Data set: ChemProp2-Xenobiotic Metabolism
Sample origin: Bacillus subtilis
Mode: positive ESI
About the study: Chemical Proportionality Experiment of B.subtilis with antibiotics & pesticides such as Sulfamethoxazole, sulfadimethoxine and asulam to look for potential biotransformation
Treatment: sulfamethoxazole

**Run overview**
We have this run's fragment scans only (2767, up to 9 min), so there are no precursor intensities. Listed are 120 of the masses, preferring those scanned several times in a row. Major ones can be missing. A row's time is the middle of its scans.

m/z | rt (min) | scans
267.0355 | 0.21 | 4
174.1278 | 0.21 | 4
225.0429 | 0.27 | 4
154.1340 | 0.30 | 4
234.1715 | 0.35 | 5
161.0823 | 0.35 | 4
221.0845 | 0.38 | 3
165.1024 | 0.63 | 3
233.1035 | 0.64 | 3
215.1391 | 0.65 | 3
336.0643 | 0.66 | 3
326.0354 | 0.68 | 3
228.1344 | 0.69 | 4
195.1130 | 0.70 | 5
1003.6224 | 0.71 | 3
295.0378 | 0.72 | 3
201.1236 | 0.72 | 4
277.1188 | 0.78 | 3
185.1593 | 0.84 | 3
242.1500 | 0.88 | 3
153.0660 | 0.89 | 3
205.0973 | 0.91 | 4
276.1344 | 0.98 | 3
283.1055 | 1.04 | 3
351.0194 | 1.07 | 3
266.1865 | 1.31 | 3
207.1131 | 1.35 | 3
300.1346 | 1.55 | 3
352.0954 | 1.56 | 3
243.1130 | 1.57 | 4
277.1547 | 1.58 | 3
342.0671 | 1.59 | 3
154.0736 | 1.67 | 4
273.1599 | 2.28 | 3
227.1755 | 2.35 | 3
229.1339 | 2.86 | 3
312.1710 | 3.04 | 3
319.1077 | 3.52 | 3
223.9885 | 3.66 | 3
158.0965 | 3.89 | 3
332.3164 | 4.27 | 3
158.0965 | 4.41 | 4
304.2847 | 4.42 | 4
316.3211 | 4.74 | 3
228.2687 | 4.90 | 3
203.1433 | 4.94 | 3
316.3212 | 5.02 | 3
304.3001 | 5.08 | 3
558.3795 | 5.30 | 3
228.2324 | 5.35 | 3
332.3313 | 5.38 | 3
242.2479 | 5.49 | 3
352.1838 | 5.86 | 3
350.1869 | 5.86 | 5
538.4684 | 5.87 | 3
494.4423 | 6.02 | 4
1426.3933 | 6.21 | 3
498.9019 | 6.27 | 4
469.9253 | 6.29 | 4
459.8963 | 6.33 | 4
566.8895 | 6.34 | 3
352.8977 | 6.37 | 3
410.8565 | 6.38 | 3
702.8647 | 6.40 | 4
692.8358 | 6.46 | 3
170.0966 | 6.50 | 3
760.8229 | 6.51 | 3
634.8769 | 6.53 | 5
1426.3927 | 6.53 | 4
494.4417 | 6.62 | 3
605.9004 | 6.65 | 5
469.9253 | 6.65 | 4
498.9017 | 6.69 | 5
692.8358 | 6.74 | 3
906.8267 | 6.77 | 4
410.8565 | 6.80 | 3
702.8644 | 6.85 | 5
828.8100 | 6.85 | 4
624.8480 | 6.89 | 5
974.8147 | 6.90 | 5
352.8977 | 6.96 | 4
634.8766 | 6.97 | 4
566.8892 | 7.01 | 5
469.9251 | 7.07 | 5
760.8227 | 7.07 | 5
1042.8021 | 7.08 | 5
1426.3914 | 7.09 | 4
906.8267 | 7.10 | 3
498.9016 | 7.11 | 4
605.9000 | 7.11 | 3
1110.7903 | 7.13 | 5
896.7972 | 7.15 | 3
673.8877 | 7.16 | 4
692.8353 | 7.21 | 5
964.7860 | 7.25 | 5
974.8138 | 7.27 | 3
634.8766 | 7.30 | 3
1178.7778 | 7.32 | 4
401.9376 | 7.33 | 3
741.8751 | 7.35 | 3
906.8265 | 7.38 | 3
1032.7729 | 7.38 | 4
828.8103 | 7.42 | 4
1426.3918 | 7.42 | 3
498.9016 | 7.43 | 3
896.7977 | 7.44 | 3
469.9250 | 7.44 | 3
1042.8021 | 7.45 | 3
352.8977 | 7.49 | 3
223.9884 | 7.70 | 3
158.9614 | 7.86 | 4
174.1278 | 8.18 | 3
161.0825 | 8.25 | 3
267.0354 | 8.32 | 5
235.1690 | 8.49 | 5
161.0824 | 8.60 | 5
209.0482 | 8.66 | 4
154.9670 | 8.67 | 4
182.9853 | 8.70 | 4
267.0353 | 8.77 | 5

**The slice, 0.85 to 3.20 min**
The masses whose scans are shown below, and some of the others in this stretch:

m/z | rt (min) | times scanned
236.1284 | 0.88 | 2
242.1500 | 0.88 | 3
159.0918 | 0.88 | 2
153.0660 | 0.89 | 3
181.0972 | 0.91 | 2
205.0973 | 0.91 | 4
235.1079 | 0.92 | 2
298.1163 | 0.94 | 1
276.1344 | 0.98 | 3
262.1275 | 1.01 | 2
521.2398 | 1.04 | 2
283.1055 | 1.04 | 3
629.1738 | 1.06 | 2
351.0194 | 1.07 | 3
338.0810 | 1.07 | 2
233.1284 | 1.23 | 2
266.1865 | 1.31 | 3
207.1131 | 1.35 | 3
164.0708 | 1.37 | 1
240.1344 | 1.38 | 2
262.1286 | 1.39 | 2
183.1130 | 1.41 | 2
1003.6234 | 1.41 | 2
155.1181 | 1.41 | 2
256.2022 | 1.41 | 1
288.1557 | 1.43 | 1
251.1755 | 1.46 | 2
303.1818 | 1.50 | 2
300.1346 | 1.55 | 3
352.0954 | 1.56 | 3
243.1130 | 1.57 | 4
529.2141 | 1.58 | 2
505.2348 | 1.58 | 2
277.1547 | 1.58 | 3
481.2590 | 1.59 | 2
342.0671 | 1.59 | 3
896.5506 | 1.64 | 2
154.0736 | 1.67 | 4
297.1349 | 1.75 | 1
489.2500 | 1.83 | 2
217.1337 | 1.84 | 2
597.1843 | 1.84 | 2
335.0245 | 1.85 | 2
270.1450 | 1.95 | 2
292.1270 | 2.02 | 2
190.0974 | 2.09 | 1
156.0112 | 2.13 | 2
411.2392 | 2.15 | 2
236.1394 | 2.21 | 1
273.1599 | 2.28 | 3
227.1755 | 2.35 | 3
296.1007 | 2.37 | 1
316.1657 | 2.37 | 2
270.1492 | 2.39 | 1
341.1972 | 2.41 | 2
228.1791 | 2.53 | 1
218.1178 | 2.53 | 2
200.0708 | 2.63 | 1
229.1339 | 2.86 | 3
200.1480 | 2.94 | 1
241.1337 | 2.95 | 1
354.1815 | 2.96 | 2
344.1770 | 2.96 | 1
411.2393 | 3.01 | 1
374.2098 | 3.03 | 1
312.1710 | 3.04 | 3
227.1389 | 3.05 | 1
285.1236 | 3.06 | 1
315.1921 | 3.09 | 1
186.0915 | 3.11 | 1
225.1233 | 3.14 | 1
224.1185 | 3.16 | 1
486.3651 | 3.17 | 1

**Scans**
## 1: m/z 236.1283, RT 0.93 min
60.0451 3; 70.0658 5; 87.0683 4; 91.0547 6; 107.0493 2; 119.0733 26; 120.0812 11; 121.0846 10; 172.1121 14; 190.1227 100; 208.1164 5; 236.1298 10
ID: Likely formula C13H17NO3 ([M+H]+, ion C13H18NO3+). Estimated probability 0.99. Class: Carboxylic acids and derivatives.
Chance of each structure for C13H17NO3 [M+H]+: 0.19 CC(=O)C(C)NC(Cc1ccccc1)C(=O)O (in silico); 0.81 not listed
Assigned peaks: m/z 70.0658 C4H8N+ (loss of C9H10O3); m/z 91.0547 C7H7+ (loss of C6H11NO3); m/z 119.0733 C8H9N+•; m/z 120.0812 C8H10N+ (loss of C5H8O3); m/z 172.1121 C12H14N+ (loss of CH2O2 + H2O); m/z 190.1227 C12H16NO+ (loss of CH2O2); m/z 236.1298 precursor

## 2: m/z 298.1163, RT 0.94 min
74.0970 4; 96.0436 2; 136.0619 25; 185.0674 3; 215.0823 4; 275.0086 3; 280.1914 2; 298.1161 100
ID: Composition C14H17N3NaO3+; not identified further. Estimated probability 0.98. Class: Carboxylic acids and derivatives. This ion alone may not settle the call.
Assigned peaks: m/z 74.0970 C4H12N+; m/z 96.0436 C5H6NO+; m/z 215.0823 C12H11N2O2+ (loss of C2H6NNaO); m/z 298.1161 precursor

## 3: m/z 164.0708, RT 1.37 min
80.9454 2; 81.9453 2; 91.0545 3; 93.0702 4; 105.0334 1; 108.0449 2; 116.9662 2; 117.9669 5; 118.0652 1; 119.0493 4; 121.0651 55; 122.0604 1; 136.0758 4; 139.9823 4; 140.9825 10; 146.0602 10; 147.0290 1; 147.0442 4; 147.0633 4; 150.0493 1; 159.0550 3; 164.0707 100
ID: Likely formula C9H9NO2 ([M+H]+, ion C9H10NO2+). Estimated probability 0.74.
Assigned peaks: m/z 91.0545 C7H7+ (loss of C2H3NO2); m/z 93.0702 C7H9+ (loss of C2HNO2); m/z 119.0493 C8H7O+ (loss of CH3NO); m/z 121.0651 C8H9O+ (loss of HNCO); m/z 136.0758 C8H10NO+ (loss of CO); m/z 146.0602 C9H8NO+ (loss of H2O); m/z 147.0442 C9H7O2+ (loss of NH3); m/z 164.0707 precursor

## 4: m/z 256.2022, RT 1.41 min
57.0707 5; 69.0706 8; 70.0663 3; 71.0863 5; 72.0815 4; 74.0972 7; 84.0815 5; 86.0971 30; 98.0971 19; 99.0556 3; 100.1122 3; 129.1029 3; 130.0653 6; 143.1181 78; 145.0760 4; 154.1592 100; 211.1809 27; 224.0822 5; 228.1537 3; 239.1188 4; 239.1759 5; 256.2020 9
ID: Composition C13H26N3O2+; not identified further. Estimated probability 0.93. Class: Carboxylic acids and derivatives.
Assigned peaks: m/z 57.0707 C4H9+ (loss of C9H17N3O2); m/z 69.0706 C5H9+ (loss of C8H17N3O2); m/z 71.0863 C5H11+ (loss of C8H15N3O2); m/z 74.0972 C4H12N+ (loss of C9H14N2O2); m/z 84.0815 C5H10N+ (loss of C8H16N2O2); m/z 86.0971 C5H12N+ (loss of C8H14N2O2); m/z 98.0971 C6H12N+ (loss of C7H14N2O2); m/z 130.0653 C9H8N+; m/z 143.1181 C7H15N2O+ (loss of C6H11NO); m/z 154.1592 C10H20N+ (loss of C3H6N2O2); m/z 211.1809 C12H23N2O+ (loss of CH3NO); m/z 239.1759 C13H23N2O2+ (loss of NH3); m/z 256.2020 precursor

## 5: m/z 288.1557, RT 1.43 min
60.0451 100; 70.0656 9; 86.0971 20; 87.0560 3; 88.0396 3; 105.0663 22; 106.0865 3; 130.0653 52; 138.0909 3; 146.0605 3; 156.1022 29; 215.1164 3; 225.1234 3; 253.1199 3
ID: Composition C12H22N3O5+; not identified further. This ion alone may not settle the call. Estimated probability 0.91.
Assigned peaks: m/z 60.0451 C2H6NO+; m/z 70.0656 C4H8N+; m/z 86.0971 C5H12N+; m/z 105.0663 C3H9N2O2+ (loss of C9H13NO3); m/z 130.0653 C9H8N+; m/z 156.1022 C8H14NO2+ (loss of C4H8N2O3)

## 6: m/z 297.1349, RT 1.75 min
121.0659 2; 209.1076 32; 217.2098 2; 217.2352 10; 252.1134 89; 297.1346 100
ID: Ion formula probably C16H17N4O2+. Estimated probability 0.67.
Assigned peaks: m/z 209.1076 C14H13N2+ (loss of C2H4N2O2); m/z 252.1134 C15H14N3O+ (loss of CH3NO); m/z 297.1346 precursor

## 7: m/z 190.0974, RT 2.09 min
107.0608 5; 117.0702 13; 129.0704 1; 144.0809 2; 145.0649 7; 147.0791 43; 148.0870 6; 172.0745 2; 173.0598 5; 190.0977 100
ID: Likely formula C10H11N3O ([M+H]+, ion C10H12N3O+). Estimated probability 0.99.
Assigned peaks: m/z 107.0608 C6H7N2+ (loss of C4H5NO); m/z 117.0702 C9H9+ (loss of CH3N3O); m/z 147.0791 C8H9N3+•; m/z 148.0870 C8H10N3+ (loss of C2H2O); m/z 190.0977 precursor

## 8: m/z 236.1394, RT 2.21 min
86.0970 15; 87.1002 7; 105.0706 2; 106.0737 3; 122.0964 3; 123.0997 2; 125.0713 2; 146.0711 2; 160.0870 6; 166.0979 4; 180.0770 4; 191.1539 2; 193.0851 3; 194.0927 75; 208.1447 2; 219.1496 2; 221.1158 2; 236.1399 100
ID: Composition C12H18N3O2+; not identified further. Estimated probability 0.95.
Assigned peaks: m/z 86.0970 C5H12N+ (loss of C7H6N2O2); m/z 160.0870 C9H10N3+ (loss of C3H8O2); m/z 166.0979 C8H12N3O+ (loss of C4H6O); m/z 180.0770 C8H10N3O2+ (loss of C4H8); m/z 194.0927 C9H12N3O2+ (loss of C3H6); m/z 236.1399 precursor

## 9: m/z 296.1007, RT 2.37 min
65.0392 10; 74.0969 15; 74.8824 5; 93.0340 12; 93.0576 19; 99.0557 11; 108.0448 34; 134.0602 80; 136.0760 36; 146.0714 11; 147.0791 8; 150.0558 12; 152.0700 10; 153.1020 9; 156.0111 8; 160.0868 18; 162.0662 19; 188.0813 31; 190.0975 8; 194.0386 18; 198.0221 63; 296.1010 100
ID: Composition C14H15N3NaO3+; not identified further. This ion alone may not settle the call. Estimated probability 0.97.
Assigned peaks: m/z 65.0392 C5H5+; m/z 93.0340 C6H5O+; m/z 93.0576 C6H7N+•; m/z 99.0557 C4H7N2O+ (loss of C10H8NNaO2); m/z 108.0448 C6H6NO+ (loss of C8H9N2NaO2); m/z 134.0602 C8H8NO+ (loss of C6H7N2NaO2); m/z 136.0760 C8H10NO+ (loss of C6H5N2NaO2); m/z 146.0714 C8H8N3+ (loss of C6H7NaO3); m/z 150.0558 C8H8NO2+ (loss of C6H7N2NaO); m/z 152.0700 C8H10NO2+ (loss of C6H5N2NaO); m/z 153.1020 C8H13N2O+ (loss of C6H2NNaO2); m/z 160.0868 C9H10N3+ (loss of C5H5NaO3); m/z 162.0662 C8H8N3O+ (loss of C6H7NaO2); m/z 190.0975 C10H12N3O+ (loss of C4H3NaO2); m/z 296.1010 precursor

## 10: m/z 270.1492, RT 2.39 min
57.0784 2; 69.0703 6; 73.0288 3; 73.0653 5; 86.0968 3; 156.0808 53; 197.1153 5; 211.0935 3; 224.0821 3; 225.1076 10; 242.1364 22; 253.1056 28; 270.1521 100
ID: Small ions: 156.0808 C11H10N+, 86.0968 C5H12N+, 73.0653 C4H9O+, 73.0288 C3H5O2+, 69.0703 C5H9+.

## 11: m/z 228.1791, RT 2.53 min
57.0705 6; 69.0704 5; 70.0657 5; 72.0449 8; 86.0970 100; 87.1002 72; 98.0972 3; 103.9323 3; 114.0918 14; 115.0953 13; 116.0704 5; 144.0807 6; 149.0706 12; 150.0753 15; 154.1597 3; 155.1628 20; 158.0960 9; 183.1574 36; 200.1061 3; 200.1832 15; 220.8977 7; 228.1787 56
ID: Composition C12H23N2O2+; not identified further. The selected precursor is its M+1 isotope peak.

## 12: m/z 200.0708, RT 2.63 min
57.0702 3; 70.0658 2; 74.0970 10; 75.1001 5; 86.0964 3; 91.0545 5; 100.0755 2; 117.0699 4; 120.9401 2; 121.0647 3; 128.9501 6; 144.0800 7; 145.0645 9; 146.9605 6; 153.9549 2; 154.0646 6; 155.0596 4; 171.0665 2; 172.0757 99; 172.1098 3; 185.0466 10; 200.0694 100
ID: Neutral losses: CO to 172.0757. Ranked ion formulas (unconfirmed): C12H10NO2+ 0.82. Under C12H10NO2+: fragment formulas: 172.0757 C11H10NO+, 154.0646 C11H8N+, 145.0645 C10H9O+, 117.0699 C9H9+, 91.0545 C7H7+.

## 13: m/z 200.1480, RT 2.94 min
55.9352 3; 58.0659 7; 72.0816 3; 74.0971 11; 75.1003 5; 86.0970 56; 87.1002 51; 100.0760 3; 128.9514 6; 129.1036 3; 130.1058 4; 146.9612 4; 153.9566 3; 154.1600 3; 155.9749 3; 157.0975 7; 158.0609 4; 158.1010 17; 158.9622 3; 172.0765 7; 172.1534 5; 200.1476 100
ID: Composition C10H19N2O2+; not identified further. The selected precursor is its M+1 isotope peak.

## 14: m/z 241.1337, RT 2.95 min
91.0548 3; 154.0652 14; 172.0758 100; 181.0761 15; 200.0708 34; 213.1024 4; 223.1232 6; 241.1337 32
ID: Tentatively 5-phenyl-N-propylpyridine-2-carboxamide, CCCNC(=O)c1ccc(-c2ccccc2)cn1 (C15H16N2O, [M+H]+). Estimated probability 0.66. Class: Pyridines and derivatives.
Chance of each structure for C15H16N2O [M+H]+: 0.66 5-phenyl-N-propylpyridine-2-carboxamide, CCCNC(=O)c1ccc(-c2ccccc2)cn1; 0.34 not listed
Assigned peaks: m/z 154.0652 C11H8N+ (loss of C4H9NO); m/z 172.0758 C11H10NO+ (loss of C4H7N); m/z 181.0761 C12H9N2+ (loss of C3H8O); m/z 223.1232 C15H15N2+ (loss of H2O); m/z 241.1337 precursor

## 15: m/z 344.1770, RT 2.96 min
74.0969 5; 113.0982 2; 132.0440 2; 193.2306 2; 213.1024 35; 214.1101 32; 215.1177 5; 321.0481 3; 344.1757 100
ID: Ion formula probably C22H22N3O+. Estimated probability 0.51.
Assigned peaks: m/z 74.0969 C4H12N+; m/z 132.0440 C8H6NO+; m/z 213.1024 C13H13N2O+ (loss of C9H9N); m/z 214.1101 C13H14N2O+•; m/z 215.1177 C13H15N2O+ (loss of C9H7N); m/z 344.1757 precursor

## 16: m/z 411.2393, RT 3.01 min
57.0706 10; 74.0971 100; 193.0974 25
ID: Ion formula probably C23H31N4O3+. This ion alone may not settle the call. Estimated probability 0.74.
Assigned peaks: m/z 57.0706 C4H9+; m/z 74.0971 C4H12N+; m/z 193.0974 C10H13N2O2+

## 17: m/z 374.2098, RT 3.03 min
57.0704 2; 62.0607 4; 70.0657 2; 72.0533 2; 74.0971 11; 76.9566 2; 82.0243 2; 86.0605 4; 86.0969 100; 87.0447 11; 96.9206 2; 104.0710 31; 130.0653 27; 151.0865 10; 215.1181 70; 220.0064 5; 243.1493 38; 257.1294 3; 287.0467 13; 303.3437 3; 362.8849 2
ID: Small ions: 151.0865 C8H11N2O+, 130.0653 C9H8N+, 104.0710 C4H10NO2+, 86.0969 C5H12N+.

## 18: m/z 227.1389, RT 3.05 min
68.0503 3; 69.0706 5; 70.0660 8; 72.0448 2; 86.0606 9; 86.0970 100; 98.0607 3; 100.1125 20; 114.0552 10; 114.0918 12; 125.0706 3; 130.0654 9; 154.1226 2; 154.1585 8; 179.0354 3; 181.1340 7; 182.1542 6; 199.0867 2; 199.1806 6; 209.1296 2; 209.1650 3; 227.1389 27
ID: Likely formula C11H18N2O3 ([M+H]+, ion C11H19N2O3+). Estimated probability 0.83. Class: Carboxylic acids and derivatives.
Chance of each structure for C11H18N2O3 [M+H]+: 0.15 cyclo(L-Leu-L-4-Hyp), CC(C)CC1NC(=O)C2CC(O)CN2C1=O; 0.11 CC(C)CC1NC(=O)C2C(O)CCN2C1=O; 0.06 CCC(C)C1NC(=O)C2CC(O)CN2C1=O; 0.04 CCC(C)C1NC(=O)C2C(O)CCN2C1=O; 0.03 CC(C)CC1N=C(O)C2CCC(O)N2C1=O; 0.61 not listed
Assigned peaks: m/z 69.0706 C5H9+ (loss of C6H10N2O3); m/z 70.0660 C4H8N+ (loss of C7H11NO3); m/z 86.0606 C4H8NO+ (loss of C7H11NO2); m/z 86.0970 C5H12N+ (loss of C6H7NO3); m/z 100.1125 C6H14N+ (loss of C5H5NO3); m/z 114.0552 C5H8NO2+ (loss of C6H11NO); m/z 114.0918 C6H12NO+ (loss of C5H7NO2); m/z 130.0654 C9H8N+; m/z 181.1340 C10H17N2O+ (loss of CH2O2); m/z 227.1389 precursor

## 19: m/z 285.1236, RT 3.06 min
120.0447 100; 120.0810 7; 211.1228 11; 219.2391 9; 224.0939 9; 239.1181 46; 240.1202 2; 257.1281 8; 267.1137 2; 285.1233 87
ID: Likely formula C16H16N2O3 ([M+H]+, ion C16H17N2O3+). Estimated probability 0.99. Class: Carboxylic acids and derivatives.
Chance of each structure for C16H16N2O3 [M+H]+: 0.13 Cc1ncccc1C(=O)NC(Cc1ccccc1)C(=O)O; 0.11 2-[(4-aminobenzoyl)amino]-3-phenylpropanoic acid, Nc1ccc(C(=O)NC(Cc2ccccc2)C(=O)O)cc1; 0.76 not listed
Assigned peaks: m/z 120.0447 C7H6NO+ (loss of C9H11NO2); m/z 120.0810 C8H10N+ (loss of C8H7NO3); m/z 211.1228 C14H15N2+ (loss of C2H2O3); m/z 239.1181 C15H15N2O+ (loss of CH2O2); m/z 257.1281 C15H17N2O2+ (loss of CO); m/z 285.1233 precursor

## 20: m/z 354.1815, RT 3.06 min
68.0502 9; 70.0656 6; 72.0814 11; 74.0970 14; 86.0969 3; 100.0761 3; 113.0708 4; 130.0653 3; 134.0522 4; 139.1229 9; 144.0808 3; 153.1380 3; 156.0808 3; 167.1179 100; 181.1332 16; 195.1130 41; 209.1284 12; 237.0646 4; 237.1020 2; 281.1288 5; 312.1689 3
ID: Ion formula probably C20H24N3O3+. Estimated probability 0.69.
Assigned peaks: m/z 68.0502 C4H6N+; m/z 70.0656 C4H8N+; m/z 72.0814 C4H10N+; m/z 74.0970 C4H12N+; m/z 113.0708 C5H9N2O+; m/z 139.1229 C8H15N2+; m/z 167.1179 C9H15N2O+ (loss of C11H9NO2); m/z 181.1332 C10H17N2O+ (loss of C10H7NO2); m/z 195.1130 C10H15N2O2+ (loss of C10H9NO); m/z 209.1284 C11H17N2O2+ (loss of C9H7NO); m/z 281.1288 C17H17N2O2+ (loss of C3H7NO)

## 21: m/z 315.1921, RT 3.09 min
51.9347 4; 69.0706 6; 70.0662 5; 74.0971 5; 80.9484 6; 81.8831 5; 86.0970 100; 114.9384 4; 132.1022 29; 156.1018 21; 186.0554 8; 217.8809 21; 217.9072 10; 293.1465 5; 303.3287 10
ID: Small ions: 156.1018 C8H14NO2+, 132.1022 C6H14NO2+, 86.0970 C5H12N+. Ranked ion formulas (unconfirmed): C15H27N2O5+ 0.20.

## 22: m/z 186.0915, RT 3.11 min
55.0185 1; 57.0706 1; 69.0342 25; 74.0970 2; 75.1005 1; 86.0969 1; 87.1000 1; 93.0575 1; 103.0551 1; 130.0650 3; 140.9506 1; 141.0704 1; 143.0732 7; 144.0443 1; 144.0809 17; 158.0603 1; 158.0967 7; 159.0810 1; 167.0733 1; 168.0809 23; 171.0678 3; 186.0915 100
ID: Likely formula C12H11NO ([M+H]+, ion C12H12NO+). Estimated probability 0.86.
Chance of each structure for C12H11NO [M+H]+: 0.05 N-(2-ethynylphenyl)but-2-enamide, C#Cc1ccccc1NC(=O)C=CC; 0.05 1-(1H-indol-3-yl)but-2-en-1-one, CC=CC(=O)c1c[nH]c2ccccc12; 0.90 not listed
Assigned peaks: m/z 69.0342 C4H5O+ (loss of C8H7N); m/z 130.0650 C9H8N+ (loss of C3H4O); m/z 141.0704 C11H9+ (loss of CH3NO); m/z 143.0732 C10H9N+•; m/z 144.0443 C9H6NO+ (loss of C3H6); m/z 144.0809 C10H10N+ (loss of C2H2O); m/z 158.0603 C10H8NO+ (loss of C2H4); m/z 158.0967 C11H12N+ (loss of CO); m/z 168.0809 C12H10N+ (loss of H2O); m/z 171.0678 C11H9NO+•; m/z 186.0915 precursor

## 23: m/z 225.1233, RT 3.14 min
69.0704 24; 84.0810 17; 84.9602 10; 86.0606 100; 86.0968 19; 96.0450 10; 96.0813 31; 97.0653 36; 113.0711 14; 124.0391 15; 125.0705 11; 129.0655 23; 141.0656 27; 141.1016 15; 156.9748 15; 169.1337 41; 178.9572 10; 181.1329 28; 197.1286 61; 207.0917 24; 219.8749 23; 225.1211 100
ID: Neutral losses: CO to 197.1286, CO2 to 181.1329, C5H7NO3 to 96.0813. Small ions: 169.1337 C9H17N2O+, 141.0656 C6H9N2O2+, 124.0391 C6H6NO2+, 113.0711 C5H9N2O+, 97.0653 C6H9O+, 96.0813 C6H10N+, 96.0450 C5H6NO+, 86.0968 C5H12N+, 86.0606 C4H8NO+, 84.0810 C5H10N+, 69.0704 C5H9+. Ranked ion formulas (unconfirmed): C11H17N2O3+ 0.36.

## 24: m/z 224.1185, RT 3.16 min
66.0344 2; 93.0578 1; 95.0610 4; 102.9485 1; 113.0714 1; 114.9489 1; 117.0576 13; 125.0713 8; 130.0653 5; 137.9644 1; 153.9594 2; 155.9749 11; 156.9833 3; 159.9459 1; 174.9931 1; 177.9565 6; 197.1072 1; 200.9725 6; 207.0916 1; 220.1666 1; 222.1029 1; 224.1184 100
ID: Composition C14H14N3+; not identified further.

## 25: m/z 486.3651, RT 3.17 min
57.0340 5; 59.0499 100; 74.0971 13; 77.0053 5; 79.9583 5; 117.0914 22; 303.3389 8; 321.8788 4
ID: Ion formula probably C23H52NO9+. Estimated probability 0.57.
Chance of each structure for C23H48O9 [M+NH4]+: 0.11 CC(CO)OCC(C)OCC(C)OCC(C)OCC(C)OCC(C)OCC(C)OCCO (in silico); 0.03 CC(O)COC(C)COC(C)COC(C)COC(C)COC(C)COC(C)COCCO (in silico); 0.86 not listed
Assigned peaks: m/z 57.0340 C3H5O+; m/z 59.0499 C3H7O+; m/z 117.0914 C6H13O2+

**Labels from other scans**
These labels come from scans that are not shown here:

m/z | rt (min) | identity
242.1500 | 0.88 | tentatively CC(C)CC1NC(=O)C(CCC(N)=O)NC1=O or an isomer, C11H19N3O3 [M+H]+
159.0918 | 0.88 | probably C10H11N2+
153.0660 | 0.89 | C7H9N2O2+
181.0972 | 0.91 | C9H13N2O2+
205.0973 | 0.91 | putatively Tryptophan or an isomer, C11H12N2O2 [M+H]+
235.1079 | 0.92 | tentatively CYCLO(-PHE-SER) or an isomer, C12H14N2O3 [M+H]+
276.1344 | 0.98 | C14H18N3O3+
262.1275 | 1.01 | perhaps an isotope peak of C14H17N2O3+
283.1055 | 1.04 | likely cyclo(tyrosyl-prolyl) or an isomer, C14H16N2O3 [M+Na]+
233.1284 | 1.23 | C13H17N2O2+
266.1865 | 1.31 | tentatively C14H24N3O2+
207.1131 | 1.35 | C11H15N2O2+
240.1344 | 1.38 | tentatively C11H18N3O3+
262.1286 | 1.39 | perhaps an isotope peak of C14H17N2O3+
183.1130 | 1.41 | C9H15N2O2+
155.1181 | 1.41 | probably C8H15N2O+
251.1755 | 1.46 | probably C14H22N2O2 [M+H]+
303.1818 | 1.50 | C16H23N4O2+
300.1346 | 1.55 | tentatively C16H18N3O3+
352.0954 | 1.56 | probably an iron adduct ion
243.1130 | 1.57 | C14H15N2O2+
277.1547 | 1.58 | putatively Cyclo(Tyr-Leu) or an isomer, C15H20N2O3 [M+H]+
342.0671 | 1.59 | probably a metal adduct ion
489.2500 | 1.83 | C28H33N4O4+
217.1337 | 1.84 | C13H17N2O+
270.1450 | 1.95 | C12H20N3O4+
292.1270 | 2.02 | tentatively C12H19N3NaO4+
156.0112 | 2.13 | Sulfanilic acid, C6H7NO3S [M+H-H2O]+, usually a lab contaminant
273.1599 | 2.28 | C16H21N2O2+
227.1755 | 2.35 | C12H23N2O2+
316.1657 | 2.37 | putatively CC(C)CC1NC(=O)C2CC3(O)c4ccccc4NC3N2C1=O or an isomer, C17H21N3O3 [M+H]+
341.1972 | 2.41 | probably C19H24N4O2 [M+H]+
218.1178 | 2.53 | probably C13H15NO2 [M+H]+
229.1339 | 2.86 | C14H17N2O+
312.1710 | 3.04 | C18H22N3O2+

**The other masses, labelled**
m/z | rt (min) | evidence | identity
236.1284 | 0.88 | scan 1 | probably C13H17NO3 [M+H]+
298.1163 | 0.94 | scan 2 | probably C14H17N3NaO3+
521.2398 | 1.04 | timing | probably [2M+H]+ of the molecule that gives 283.1055 (likely cyclo(tyrosyl-prolyl) or an isomer)
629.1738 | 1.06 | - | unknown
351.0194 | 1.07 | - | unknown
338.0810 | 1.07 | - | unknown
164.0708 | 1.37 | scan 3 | probably C9H9NO2 [M+H]+
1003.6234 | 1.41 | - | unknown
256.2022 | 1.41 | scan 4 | C13H26N3O2+
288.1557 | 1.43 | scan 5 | probably C12H22N3O5+
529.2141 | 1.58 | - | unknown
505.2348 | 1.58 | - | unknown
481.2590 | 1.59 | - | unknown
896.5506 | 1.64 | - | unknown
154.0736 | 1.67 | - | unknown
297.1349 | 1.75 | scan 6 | tentatively C16H17N4O2+
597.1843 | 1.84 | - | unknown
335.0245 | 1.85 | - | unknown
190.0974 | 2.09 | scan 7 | probably C10H11N3O [M+H]+
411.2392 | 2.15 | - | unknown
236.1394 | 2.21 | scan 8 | C12H18N3O2+
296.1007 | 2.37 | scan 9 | probably C14H15N3NaO3+
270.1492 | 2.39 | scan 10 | unknown
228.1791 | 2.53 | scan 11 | perhaps an isotope peak of C12H23N2O2+
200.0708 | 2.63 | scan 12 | unknown
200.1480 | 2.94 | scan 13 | perhaps an isotope peak of C10H19N2O2+
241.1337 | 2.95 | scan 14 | tentatively 5-phenyl-N-propylpyridine-2-carboxamide, C15H16N2O [M+H]+
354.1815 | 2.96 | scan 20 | tentatively C20H24N3O3+
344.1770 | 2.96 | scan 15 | tentatively C22H22N3O+
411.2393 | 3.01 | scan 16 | tentatively C23H31N4O3+
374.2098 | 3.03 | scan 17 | unknown
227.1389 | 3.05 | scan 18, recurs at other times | probably C11H18N2O3 [M+H]+ (perhaps background, or a peak's tail)
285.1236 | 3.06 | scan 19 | probably C16H16N2O3 [M+H]+
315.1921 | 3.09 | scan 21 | unknown
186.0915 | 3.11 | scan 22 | probably C12H11NO [M+H]+
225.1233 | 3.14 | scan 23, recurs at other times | unknown (perhaps background, or a peak's tail)
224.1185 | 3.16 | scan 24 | probably C14H14N3+
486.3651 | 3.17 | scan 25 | tentatively C23H52NO9+

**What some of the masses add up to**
- At 1.04 min, 2 masses probably come from one molecule, likely cyclo(tyrosyl-prolyl) or an isomer (C14H16N2O3): 283.1055 [M+Na]+ and 521.2398 [2M+H]+.